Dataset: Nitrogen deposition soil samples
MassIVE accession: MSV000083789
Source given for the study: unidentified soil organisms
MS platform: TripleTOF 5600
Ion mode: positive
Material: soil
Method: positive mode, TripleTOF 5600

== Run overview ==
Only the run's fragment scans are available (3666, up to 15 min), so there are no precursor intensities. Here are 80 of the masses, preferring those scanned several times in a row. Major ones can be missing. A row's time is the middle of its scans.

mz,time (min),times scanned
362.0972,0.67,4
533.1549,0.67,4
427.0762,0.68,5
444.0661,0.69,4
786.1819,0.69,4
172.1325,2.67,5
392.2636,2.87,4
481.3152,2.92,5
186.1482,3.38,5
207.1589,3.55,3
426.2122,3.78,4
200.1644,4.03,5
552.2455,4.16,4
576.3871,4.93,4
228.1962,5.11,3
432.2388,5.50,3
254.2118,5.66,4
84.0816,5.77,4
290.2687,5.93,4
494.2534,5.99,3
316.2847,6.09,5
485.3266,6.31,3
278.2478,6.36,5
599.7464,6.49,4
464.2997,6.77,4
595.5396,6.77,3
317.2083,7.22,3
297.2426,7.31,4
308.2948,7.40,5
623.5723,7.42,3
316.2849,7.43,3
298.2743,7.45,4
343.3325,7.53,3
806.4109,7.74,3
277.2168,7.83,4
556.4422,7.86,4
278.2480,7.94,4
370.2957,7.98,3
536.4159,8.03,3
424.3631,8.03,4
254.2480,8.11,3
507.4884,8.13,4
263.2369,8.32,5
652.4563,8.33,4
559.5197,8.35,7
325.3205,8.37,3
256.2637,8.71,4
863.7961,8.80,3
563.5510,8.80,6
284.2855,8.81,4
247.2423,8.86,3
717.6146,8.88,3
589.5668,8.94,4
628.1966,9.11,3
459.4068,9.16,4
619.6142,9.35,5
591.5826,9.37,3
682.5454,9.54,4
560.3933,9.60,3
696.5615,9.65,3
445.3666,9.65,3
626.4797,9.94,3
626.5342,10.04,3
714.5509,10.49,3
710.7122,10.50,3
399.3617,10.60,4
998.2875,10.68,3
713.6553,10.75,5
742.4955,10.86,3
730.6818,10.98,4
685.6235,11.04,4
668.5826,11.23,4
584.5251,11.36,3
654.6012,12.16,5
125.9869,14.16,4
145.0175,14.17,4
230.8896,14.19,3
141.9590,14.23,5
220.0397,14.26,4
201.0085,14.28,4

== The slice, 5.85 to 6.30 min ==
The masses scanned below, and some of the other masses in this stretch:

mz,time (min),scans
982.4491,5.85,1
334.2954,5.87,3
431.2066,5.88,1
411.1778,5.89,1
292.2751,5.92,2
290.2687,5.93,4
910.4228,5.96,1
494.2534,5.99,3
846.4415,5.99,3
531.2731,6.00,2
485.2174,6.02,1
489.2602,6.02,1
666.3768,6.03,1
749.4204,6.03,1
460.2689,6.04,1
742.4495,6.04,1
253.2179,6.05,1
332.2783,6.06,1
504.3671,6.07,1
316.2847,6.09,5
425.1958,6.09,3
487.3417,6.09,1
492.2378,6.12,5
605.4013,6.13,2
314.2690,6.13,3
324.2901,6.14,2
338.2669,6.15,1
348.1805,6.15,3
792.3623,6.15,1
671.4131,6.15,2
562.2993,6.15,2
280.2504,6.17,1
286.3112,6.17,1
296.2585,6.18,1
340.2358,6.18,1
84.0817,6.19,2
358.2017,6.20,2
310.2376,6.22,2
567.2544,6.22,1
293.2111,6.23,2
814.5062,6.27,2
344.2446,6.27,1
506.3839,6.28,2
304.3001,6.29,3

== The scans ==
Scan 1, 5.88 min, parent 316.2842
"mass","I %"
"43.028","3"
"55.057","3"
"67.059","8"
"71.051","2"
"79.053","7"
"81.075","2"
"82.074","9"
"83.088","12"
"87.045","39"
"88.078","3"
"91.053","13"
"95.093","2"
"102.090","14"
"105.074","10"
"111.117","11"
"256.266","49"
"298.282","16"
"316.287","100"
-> Ion formula probably C18H38NO3+. May be an in-source fragment.

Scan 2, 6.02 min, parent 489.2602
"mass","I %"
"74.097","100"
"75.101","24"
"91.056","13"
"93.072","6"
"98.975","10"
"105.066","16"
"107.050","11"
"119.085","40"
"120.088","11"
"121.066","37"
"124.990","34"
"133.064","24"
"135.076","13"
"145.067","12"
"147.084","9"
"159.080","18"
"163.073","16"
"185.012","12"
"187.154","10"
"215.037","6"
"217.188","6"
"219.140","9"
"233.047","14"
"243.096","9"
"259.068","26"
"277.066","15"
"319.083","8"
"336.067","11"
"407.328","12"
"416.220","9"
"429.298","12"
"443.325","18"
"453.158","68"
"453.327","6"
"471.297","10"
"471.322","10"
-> By mass alone: 121.066 C8H9O+, 119.085 C9H11+, 107.050 C7H7O+, 74.097 C4H12N+. Formula: undetermined. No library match.

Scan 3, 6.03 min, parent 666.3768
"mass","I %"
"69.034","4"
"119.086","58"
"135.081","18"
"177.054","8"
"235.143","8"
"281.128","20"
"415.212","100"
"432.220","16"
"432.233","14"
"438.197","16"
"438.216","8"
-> By mass alone: 135.081 C9H11O+, 119.086 C9H11+. Formula: undetermined. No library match.

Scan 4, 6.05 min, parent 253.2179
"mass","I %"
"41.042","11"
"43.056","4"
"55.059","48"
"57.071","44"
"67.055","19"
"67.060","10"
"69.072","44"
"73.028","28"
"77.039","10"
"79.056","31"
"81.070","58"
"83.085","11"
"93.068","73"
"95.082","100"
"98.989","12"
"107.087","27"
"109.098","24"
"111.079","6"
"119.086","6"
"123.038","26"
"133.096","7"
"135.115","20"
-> The ion is C16H29O2+. A better scan would help confirm this. Much of the strong signal is not assigned to this ion.

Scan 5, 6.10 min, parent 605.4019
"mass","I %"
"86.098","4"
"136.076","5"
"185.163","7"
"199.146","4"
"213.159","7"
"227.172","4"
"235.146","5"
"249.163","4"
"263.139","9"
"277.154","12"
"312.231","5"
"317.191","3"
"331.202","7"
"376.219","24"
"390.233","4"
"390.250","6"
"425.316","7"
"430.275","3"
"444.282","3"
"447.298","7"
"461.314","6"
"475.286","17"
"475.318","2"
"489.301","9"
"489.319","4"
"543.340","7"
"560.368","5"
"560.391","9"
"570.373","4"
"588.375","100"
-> C31H53N6O6+; most likely C31H49N5O6 as [M+NH4]+. No structure assigned. Likely class: Carboxylic acids and derivatives.
Annotated peaks: 136.076: C8H10NO+ | 213.159: C11H21N2O2+ | 235.146: C13H19N2O2+ | 249.163: C19H21+ | 263.139: C14H19N2O3+ | 277.154: C15H21N2O3+ | 312.231: C21H30NO+ | 331.202: C19H27N2O3+ | 376.219: C15H30N5O6+ | 390.250: C20H32N5O3+ | 425.316: C27H41N2O2+ loss of C4H12N4O4 | 475.286: C29H37N3O3+• | 588.375: C31H50N5O6+ loss of NH3

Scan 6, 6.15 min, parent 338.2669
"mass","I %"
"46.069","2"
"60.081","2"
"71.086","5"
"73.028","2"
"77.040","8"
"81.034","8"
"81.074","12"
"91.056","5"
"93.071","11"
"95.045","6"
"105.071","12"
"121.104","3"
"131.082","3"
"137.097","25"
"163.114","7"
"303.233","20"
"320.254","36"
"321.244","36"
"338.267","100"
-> The ion is C20H36NO3+.
Annotated peaks: 60.081: C3H10N+ | 71.086: C5H11+ | 73.028: C3H5O2+ | 81.034: C5H5O+ | 105.071: C8H9+ | 137.097: C9H13O+ | 303.233: C20H31O2+ loss of H2O + NH3 | 321.244: C20H33O3+ loss of NH3 | 338.267: C20H36NO3+ precursor

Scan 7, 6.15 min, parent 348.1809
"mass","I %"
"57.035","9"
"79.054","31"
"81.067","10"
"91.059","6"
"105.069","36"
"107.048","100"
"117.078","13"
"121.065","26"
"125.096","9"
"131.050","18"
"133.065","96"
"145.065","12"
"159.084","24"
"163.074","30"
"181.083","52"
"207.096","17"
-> C19H26NO5+; most likely C19H22O5 as [M+NH4]+. No structure assigned.
Candidates for C19H22O5 [M+NH4]+, with the chance of each: OCC(O)COc1ccc(Cc2ccc(OCC3CO3)cc2)cc1 (0.09) | OCC(O)COc1ccccc1Cc1ccccc1OCC1CO1 (0.06) | OCC(O)COc1ccccc1Cc1ccc(OCC2CO2)cc1 (0.05) | something else (0.80)
Annotated peaks: 79.054: C6H7+ | 105.069: C8H9+ | 107.048: C7H7O+ | 121.065: C8H9O+ | 125.096: C8H13O+ | 131.050: C9H7O+ | 133.065: C9H9O+ | 145.065: C10H9O+ | 163.074: C10H11O2+ loss of C9H15NO3

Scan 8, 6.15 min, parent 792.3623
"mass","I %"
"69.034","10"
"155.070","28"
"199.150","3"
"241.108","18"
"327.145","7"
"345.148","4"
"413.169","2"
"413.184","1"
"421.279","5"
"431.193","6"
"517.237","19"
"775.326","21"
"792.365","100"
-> Ion formula probably C36H58NO18+.
Annotated peaks: 69.034: C4H5O+ | 155.070: C8H11O3+ | 241.108: C12H17O5+ | 327.145: C16H23O7+ | 345.148: C23H21O3+ | 421.279: C21H41O8+ | 792.365: C36H58NO18+ precursor

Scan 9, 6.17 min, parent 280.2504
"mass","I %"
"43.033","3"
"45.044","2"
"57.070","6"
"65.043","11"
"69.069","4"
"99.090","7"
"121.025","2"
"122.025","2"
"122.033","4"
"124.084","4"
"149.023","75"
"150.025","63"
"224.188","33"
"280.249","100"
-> Ion formula probably C15H30N5+. Much of the strong signal is not assigned to this ion.

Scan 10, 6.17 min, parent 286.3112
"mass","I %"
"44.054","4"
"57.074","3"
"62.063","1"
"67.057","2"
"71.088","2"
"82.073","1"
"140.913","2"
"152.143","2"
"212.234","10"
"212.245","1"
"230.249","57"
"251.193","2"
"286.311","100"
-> Neutral losses: C4H8 to 230.249. Formula candidates: C18H40NO+ 0.37. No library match.

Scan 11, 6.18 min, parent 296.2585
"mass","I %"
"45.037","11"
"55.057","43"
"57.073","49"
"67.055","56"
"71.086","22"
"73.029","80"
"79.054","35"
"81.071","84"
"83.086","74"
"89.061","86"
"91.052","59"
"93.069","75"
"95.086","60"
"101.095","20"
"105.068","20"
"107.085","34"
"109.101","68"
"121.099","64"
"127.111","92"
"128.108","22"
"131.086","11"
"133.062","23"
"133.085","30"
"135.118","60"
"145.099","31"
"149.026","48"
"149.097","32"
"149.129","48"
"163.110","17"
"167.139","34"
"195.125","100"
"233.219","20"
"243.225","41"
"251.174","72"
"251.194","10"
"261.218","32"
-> By mass alone: 109.101 C8H13+, 95.086 C7H11+, 83.086 C6H11+, 81.071 C6H9+, 73.029 C3H5O2+, 71.086 C5H11+, 67.055 C5H7+. Formula: undetermined. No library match.

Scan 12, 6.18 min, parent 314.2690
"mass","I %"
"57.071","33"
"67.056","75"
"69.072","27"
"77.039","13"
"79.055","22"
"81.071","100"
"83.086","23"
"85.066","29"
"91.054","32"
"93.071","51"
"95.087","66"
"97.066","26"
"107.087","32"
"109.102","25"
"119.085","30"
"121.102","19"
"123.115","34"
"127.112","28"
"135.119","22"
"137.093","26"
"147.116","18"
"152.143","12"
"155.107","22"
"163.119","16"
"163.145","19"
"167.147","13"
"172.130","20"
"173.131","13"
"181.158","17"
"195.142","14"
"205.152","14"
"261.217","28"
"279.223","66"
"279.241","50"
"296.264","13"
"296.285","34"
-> The ion is C18H36NO3+. A better scan would help confirm this. Much of the strong signal is not assigned to this ion.

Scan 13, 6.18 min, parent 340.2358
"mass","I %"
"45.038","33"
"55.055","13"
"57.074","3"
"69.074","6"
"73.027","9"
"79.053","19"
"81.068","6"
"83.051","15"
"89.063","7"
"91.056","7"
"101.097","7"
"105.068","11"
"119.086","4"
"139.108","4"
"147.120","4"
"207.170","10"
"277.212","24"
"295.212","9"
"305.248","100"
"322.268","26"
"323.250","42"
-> By mass alone: 101.097 C6H13O+, 73.027 C3H5O2+, 55.055 C4H7+. Formula: undetermined. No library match.

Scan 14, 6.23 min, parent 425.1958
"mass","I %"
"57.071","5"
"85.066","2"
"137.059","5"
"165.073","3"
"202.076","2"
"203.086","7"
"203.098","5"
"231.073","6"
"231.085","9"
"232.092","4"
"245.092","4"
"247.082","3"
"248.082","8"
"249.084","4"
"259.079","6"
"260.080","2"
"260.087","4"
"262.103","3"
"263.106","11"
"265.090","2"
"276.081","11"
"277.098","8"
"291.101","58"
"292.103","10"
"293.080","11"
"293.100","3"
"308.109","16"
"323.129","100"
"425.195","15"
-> C25H29O6+; most likely C25H28O6 as [M+H]+. No structure assigned.
Annotated peaks: 57.071: C4H9+ | 137.059: C8H9O2+ | 203.086: C16H11+ | 231.085: C10H15O6+ loss of C15H14 | 263.106: C18H15O2+ loss of C7H14O4 | 291.101: C19H15O3+ loss of C6H14O3 | 293.080: C18H13O4+ loss of C7H16O2 | 323.129: C20H19O4+ loss of C5H10O2 | 425.195: C25H29O6+ precursor

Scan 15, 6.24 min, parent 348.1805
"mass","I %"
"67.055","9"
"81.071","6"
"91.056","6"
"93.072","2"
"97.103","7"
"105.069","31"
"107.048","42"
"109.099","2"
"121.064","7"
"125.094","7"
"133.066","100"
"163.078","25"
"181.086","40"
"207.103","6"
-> C19H26NO5+; most likely C19H22O5 as [M+NH4]+. No structure assigned.
Annotated peaks: 67.055: C5H7+ | 107.048: C7H7O+ | 121.064: C8H9O+ | 133.066: C9H9O+ | 181.086: C10H13O3+ loss of C9H13NO2

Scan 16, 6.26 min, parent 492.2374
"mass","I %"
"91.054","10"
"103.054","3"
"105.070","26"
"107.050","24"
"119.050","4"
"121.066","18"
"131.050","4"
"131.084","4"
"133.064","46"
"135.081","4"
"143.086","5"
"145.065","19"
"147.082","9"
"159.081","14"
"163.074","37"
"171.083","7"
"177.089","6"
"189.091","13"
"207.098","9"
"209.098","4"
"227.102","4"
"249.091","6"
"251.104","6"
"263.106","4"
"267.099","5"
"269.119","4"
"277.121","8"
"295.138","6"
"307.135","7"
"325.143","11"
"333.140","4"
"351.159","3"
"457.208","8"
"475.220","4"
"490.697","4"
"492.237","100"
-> C29H34NO6+; most likely C29H30O6 as [M+NH4]+. No structure assigned.
Candidates for C29H30O6 [M+NH4]+, with the chance of each: c1ccc(OCC2CO2)c(Cc2cccc(Cc3ccccc3OCC3CO3)c2OCC2CO2)c1 (0.09) | CC(c1ccc(OCC2CO2)cc1)(c1ccc(OCC2CO2)cc1)c1ccc(OCC2CO2)cc1 (0.06) | c1cc(OCC2CO2)ccc1Cc1ccc(Cc2ccc(OCC3CO3)cc2)c(OCC2CO2)c1 (0.04) | something else (0.81)
Annotated peaks: 91.054: C7H7+ | 103.054: C8H7+ | 105.070: C8H9+ | 107.050: C7H7O+ | 119.050: C8H7O+ | 121.066: C8H9O+ | 131.050: C9H7O+ | 131.084: C10H11+ | 133.064: C9H9O+ | 135.081: C9H11O+ | 143.086: C11H11+ | 145.065: C10H9O+ | 159.081: C11H11O+ | 163.074: C10H11O2+ | 189.091: C12H13O2+ | 249.091: C17H13O2+ | 263.106: C18H15O2+ | 269.119: C17H17O3+ | 277.121: C19H17O2+ | 295.138: C22H17N+• | 307.135: C20H19O3+ loss of C9H15NO3 | 325.143: C20H21O4+ loss of C9H13NO2 | 351.159: C22H23O4+ loss of C7H11NO2 | 492.237: C29H34NO6+ precursor

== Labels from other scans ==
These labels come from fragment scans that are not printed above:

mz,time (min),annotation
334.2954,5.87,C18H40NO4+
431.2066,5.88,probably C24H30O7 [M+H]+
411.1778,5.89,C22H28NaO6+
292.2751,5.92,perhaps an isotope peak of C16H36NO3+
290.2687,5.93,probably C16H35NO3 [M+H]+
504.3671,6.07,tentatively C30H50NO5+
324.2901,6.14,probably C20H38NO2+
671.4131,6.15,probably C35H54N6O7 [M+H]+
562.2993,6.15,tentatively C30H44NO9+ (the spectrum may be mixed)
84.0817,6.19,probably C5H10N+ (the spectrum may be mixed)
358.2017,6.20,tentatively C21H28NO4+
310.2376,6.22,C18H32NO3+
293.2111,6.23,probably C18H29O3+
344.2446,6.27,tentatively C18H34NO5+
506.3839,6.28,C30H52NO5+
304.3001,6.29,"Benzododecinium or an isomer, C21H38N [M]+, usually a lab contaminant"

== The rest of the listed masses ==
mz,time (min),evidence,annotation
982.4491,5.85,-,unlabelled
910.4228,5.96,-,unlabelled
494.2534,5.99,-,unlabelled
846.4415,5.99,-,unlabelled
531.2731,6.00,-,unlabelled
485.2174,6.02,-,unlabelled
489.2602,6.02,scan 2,unlabelled
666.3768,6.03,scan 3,unlabelled
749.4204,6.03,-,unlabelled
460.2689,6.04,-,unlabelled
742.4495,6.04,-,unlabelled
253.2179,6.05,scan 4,probably C16H29O2+ (the spectrum may be mixed)
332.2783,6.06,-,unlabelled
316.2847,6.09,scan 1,tentatively C18H38NO3+
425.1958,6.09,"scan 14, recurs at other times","probably C25H28O6 [M+H]+ (perhaps background, or a peak's tail)"
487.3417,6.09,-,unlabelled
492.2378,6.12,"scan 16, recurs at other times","probably C29H30O6 [M+NH4]+ (perhaps background, or a peak's tail)"
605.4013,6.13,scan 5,probably C31H49N5O6 [M+NH4]+
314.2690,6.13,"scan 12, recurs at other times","probably C18H36NO3+ (the spectrum may be mixed) (perhaps background, or a peak's tail)"
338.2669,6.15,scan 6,C20H36NO3+
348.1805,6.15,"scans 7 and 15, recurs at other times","probably C19H22O5 [M+NH4]+ (perhaps background, or a peak's tail)"
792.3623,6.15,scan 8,tentatively C36H58NO18+
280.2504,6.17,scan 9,tentatively C15H30N5+ (the spectrum may be mixed)
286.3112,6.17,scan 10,unlabelled
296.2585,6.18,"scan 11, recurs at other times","unlabelled (perhaps background, or a peak's tail)"
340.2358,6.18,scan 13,unlabelled
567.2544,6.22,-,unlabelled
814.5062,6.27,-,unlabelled